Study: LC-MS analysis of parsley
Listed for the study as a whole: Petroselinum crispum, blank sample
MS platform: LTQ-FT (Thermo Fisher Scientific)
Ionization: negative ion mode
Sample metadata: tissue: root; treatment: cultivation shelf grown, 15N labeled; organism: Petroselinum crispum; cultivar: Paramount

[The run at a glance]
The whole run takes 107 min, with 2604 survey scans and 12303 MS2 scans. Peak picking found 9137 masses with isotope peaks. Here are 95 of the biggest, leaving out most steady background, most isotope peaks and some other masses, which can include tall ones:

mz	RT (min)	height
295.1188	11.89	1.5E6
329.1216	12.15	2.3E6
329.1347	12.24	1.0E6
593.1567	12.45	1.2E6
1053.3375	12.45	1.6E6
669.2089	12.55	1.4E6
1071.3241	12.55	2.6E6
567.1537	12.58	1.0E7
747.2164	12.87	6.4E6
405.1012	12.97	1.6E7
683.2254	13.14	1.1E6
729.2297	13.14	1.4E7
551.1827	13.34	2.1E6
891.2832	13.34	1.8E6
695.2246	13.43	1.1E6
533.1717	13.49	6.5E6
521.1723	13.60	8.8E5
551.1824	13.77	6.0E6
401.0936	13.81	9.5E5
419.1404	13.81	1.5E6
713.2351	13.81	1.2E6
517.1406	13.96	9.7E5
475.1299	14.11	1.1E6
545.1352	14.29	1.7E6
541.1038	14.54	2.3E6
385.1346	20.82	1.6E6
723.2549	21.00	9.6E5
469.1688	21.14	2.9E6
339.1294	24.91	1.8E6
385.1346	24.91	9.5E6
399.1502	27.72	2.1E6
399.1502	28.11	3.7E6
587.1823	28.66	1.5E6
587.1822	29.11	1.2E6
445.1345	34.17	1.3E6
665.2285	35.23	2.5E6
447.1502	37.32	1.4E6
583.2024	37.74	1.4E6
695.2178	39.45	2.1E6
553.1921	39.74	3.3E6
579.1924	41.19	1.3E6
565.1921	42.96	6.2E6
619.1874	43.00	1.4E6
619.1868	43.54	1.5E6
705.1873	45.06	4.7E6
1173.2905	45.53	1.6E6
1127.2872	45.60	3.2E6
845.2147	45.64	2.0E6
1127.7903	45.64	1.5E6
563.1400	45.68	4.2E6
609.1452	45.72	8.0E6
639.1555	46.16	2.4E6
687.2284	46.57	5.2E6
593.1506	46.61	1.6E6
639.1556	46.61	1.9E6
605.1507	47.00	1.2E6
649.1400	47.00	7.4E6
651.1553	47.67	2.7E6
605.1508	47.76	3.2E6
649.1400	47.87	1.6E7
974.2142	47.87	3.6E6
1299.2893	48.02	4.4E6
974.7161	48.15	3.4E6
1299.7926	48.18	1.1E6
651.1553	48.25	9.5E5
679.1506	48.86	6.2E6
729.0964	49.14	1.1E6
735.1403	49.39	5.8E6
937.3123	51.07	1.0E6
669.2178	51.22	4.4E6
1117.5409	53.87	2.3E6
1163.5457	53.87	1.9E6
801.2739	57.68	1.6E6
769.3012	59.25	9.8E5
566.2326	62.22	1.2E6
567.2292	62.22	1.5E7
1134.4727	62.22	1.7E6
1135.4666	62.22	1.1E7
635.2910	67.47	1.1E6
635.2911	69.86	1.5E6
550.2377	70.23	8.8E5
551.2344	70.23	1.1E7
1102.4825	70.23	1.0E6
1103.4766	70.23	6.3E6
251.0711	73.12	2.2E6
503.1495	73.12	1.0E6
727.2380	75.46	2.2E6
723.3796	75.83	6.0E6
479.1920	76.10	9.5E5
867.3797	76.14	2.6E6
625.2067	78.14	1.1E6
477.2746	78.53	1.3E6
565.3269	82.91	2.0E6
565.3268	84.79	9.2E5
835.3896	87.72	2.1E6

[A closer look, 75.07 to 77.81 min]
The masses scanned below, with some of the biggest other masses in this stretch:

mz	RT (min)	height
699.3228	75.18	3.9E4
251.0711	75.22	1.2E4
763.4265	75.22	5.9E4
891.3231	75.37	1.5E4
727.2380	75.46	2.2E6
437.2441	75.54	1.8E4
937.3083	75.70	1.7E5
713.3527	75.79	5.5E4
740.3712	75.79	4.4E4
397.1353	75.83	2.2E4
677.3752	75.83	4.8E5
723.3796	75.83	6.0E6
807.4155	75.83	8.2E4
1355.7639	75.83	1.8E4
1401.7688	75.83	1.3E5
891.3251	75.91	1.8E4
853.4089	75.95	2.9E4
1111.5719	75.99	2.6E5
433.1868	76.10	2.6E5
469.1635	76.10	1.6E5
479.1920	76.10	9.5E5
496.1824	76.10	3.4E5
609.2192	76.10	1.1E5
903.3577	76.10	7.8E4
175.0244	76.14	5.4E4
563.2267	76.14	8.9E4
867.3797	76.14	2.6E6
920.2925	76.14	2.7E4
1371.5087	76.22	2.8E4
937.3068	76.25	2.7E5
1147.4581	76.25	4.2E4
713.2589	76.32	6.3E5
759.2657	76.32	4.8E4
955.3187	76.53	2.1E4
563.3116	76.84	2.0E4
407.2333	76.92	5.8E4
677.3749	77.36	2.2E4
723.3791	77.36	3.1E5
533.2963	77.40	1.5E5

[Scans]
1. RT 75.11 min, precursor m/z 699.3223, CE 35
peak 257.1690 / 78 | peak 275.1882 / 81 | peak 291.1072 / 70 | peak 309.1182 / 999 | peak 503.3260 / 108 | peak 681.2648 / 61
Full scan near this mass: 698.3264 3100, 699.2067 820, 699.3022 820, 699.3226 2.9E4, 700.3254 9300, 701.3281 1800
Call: Formula candidates: C39H47N4O6S- 0.13. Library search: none.

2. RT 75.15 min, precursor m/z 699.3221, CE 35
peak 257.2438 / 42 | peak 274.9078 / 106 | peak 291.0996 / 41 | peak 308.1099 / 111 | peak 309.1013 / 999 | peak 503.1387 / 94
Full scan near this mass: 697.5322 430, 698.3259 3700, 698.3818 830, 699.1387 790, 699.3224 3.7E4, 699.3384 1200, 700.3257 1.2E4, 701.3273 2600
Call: Formula candidates: C28H52N4O14P- 0.24. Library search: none.

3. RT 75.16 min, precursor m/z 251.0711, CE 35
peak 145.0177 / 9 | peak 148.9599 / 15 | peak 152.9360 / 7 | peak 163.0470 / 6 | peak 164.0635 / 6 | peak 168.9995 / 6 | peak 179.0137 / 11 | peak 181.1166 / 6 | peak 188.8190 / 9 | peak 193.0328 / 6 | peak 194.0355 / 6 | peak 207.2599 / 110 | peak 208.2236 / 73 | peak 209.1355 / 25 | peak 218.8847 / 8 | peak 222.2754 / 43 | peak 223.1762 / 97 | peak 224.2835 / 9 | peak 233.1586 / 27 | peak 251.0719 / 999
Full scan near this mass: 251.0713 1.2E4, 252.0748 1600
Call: Ion formula probably C16H11O3-. A better scan would help confirm this.

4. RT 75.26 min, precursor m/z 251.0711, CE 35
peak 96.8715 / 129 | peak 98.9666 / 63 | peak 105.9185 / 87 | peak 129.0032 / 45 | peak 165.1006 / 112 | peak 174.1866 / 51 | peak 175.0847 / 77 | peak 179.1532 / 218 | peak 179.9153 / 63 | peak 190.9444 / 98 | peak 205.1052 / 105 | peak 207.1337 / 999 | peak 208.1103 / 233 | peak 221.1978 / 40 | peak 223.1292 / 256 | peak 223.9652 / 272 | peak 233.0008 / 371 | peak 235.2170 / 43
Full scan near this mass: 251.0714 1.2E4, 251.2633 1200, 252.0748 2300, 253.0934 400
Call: Ion formula probably C16H11O3-. A better scan would help confirm this.

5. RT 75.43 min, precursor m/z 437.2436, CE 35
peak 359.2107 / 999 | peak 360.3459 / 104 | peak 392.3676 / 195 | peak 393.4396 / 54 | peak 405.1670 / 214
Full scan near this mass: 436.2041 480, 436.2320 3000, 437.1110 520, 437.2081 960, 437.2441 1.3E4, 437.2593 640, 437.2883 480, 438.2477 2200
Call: Formula candidates: C26H33N2O4- 0.16. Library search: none.

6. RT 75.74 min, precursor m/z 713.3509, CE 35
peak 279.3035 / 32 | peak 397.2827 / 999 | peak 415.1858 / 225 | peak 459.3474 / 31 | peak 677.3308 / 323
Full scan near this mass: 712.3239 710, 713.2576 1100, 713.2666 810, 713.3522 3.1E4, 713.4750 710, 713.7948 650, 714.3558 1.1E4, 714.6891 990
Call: Mass differences fit 2 H2O to 677.3308. No formula scored well. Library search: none.

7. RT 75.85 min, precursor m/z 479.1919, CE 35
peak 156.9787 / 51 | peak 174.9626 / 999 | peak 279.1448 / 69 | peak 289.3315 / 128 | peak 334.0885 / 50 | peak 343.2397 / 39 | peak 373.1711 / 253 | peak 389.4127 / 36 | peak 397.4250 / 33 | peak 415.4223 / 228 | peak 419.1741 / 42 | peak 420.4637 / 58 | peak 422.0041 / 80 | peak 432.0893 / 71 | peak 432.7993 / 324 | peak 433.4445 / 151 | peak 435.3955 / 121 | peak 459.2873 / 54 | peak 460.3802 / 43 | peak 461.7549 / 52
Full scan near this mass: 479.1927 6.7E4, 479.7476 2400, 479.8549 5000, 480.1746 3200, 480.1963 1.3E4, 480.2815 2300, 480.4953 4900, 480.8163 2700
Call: Ion formula probably C24H31O10-. Much of the strong signal is not assigned to this ion.

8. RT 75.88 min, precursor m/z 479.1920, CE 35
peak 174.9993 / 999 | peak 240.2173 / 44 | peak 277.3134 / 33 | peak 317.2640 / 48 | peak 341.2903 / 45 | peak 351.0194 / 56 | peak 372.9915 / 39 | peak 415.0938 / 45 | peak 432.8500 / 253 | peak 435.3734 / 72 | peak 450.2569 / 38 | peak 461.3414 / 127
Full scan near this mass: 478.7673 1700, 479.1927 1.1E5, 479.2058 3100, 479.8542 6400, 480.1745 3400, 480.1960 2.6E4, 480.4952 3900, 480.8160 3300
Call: Ion formula probably C24H31O10-. Much of the strong signal is not assigned to this ion.

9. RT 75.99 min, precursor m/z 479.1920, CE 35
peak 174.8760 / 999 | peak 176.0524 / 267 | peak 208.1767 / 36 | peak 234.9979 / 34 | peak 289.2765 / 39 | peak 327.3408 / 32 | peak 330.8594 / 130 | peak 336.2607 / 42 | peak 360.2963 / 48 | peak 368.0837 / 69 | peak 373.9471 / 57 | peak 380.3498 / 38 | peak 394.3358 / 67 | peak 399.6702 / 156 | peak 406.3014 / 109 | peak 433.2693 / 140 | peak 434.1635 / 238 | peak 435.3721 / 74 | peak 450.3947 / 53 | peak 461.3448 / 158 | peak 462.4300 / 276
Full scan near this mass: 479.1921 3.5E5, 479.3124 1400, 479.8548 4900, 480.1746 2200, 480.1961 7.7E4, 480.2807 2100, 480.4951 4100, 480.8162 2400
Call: Ion formula probably C24H31O10-. Much of the strong signal is not assigned to this ion.

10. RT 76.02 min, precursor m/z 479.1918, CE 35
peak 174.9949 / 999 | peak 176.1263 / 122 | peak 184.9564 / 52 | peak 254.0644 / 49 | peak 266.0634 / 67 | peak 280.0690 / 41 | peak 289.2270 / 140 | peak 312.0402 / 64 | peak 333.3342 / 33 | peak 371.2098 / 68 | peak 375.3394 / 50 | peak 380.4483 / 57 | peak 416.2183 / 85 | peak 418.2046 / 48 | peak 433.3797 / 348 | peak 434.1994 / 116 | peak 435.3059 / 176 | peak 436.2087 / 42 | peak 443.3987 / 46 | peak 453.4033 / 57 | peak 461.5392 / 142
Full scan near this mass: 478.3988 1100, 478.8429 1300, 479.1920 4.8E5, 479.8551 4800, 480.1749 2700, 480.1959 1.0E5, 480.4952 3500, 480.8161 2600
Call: Ion formula probably C24H31O10-. A better scan would help confirm this. Much of the strong signal is not assigned to this ion.

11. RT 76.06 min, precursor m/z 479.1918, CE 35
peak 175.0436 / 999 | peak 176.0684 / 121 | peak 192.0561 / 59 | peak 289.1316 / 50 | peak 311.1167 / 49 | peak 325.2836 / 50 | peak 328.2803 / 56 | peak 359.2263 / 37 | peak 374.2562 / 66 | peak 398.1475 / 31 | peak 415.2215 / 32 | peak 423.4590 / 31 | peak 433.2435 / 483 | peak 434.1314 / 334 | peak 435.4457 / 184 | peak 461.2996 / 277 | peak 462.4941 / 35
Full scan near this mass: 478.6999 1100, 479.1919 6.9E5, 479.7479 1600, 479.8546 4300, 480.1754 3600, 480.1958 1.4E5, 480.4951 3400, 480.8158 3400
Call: Ion formula probably C24H31O10-. Much of the strong signal is not assigned to this ion.

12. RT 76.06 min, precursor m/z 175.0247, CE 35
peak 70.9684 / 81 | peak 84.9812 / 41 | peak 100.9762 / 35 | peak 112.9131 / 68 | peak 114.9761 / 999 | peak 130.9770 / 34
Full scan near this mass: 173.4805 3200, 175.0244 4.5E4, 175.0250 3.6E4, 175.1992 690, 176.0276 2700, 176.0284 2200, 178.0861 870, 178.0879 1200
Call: Ion formula probably C6H7O6-. Much of the strong signal is not assigned to this ion.

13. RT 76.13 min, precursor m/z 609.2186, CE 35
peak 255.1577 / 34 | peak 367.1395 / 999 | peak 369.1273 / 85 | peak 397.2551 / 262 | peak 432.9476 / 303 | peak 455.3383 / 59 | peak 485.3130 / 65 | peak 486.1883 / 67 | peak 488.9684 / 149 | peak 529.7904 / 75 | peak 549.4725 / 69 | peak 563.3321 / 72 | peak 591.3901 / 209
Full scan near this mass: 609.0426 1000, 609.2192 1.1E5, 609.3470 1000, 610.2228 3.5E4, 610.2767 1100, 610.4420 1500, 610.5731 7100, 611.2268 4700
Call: Ion formula probably C29H37O14-.
Peaks: 367.1395 C18H23O8-

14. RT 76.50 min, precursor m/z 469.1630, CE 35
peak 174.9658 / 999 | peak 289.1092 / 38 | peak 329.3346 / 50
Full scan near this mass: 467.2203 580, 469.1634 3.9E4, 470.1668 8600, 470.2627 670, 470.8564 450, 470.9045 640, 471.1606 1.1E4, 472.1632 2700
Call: This mass peaks at the same time as that of scan 7, and together they fit one molecule, C23H30O8, as [M+HCOO]- there and [M+Cl]- here. From this scan alone: Formula candidates: C23H30ClO8- 0.11. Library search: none.

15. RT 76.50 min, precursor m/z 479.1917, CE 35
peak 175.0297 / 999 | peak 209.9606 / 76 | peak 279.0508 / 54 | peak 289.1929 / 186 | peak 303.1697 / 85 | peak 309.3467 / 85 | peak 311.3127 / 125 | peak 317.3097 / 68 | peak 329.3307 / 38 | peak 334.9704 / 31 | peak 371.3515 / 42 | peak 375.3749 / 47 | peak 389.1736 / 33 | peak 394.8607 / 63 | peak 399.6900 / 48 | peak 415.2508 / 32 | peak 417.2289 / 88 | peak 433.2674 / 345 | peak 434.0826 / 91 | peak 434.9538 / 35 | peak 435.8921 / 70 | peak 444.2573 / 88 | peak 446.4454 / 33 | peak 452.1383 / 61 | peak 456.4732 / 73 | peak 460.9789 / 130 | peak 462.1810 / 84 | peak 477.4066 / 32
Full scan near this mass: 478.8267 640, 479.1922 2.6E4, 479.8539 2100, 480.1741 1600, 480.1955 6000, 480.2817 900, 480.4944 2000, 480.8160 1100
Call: Ion formula probably C24H31O10-. Much of the strong signal is not assigned to this ion.

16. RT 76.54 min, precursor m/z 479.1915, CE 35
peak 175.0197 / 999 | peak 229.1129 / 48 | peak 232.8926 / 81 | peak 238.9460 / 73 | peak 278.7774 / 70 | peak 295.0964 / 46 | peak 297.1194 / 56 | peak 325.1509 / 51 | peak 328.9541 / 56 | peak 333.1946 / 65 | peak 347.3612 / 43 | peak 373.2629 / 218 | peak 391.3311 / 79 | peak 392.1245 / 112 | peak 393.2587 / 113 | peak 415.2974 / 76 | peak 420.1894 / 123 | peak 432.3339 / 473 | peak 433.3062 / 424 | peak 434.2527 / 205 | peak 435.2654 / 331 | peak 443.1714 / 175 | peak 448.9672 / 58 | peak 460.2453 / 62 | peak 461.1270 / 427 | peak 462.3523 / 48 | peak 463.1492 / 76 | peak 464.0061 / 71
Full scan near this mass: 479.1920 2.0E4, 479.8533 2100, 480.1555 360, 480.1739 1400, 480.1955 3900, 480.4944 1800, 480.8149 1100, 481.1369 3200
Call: Ion formula probably C24H31O10-. Much of the strong signal is not assigned to this ion.

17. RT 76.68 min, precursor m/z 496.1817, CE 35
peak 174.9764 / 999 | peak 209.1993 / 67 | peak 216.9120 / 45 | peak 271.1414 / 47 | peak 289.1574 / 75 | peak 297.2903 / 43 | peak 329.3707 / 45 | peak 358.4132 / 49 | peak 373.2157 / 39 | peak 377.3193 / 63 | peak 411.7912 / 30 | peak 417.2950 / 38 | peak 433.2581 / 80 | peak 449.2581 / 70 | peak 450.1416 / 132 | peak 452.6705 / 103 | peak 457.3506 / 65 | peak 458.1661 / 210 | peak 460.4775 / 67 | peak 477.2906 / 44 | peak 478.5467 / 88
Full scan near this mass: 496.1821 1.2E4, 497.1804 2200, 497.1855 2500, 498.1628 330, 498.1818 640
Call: This mass peaks at the same time as that of scan 7, and the two masses fit one molecule, C23H30O8, as [M+HCOO]- there and [M+NO3]- here. Going by this scan only: Mass differences fit C2H6O to 450.1416. Formula candidates: C23H30NO11- 0.49. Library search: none.

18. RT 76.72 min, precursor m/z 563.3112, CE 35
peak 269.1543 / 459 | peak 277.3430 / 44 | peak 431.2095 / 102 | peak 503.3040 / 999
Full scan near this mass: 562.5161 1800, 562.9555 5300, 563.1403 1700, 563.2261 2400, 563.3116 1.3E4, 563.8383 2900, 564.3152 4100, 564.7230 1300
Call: Formula candidates: C33H43N2O6- 0.15. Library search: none. The spectrum may be mixed.

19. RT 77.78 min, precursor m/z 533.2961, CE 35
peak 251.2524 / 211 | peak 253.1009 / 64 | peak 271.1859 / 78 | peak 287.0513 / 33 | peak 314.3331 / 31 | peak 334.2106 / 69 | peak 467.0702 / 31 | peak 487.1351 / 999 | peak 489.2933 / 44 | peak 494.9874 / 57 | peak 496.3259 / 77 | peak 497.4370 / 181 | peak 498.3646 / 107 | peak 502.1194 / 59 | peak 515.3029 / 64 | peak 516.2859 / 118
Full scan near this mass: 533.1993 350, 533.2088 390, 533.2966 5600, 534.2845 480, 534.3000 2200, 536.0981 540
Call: Ion formula probably C26H45O11-. Another ion of the same compound would help confirm this. Much of the strong signal is not assigned to this ion.

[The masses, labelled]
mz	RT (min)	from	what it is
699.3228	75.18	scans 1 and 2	unlabelled
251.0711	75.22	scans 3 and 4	tentatively C16H11O3-
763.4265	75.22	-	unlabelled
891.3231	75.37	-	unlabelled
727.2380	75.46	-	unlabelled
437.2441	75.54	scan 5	unlabelled
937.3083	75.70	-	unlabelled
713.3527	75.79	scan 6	unlabelled
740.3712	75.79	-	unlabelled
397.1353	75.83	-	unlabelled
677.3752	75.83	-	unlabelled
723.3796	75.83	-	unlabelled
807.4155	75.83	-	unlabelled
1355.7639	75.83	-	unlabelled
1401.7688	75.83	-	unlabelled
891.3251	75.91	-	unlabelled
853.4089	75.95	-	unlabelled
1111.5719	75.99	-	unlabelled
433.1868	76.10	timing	probably [M-H]- of the molecule that gives 479.1920 (tentatively C23H30O8)
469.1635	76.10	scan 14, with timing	probably [M+Cl]- of the molecule that gives 479.1920 (tentatively C23H30O8)
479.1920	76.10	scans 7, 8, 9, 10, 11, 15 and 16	tentatively C24H31O10- (the spectrum may be mixed), which with 433.1868, 469.1635 and 496.1824 fits [M+HCOO]- of C23H30O8
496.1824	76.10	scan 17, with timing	probably [M+NO3]- of the molecule that gives 479.1920 (tentatively C23H30O8)
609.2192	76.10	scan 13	tentatively C29H37O14-
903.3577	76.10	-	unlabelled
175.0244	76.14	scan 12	tentatively C6H7O6- (the spectrum may be mixed)
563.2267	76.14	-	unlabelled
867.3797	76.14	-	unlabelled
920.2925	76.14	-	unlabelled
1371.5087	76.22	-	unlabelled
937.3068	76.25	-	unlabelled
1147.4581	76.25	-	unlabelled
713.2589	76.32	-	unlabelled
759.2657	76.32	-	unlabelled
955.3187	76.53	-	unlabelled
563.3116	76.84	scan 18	unlabelled
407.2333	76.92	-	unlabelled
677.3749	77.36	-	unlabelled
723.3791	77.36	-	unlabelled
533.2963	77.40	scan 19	tentatively C26H45O11- (the spectrum may be mixed)

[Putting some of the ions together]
- At 76.10 min, 4 masses probably come from one molecule, C23H30O8: 479.1920 [M+HCOO]-, 433.1868 [M-H]-, 469.1635 [M+Cl]- and 496.1824 [M+NO3]-.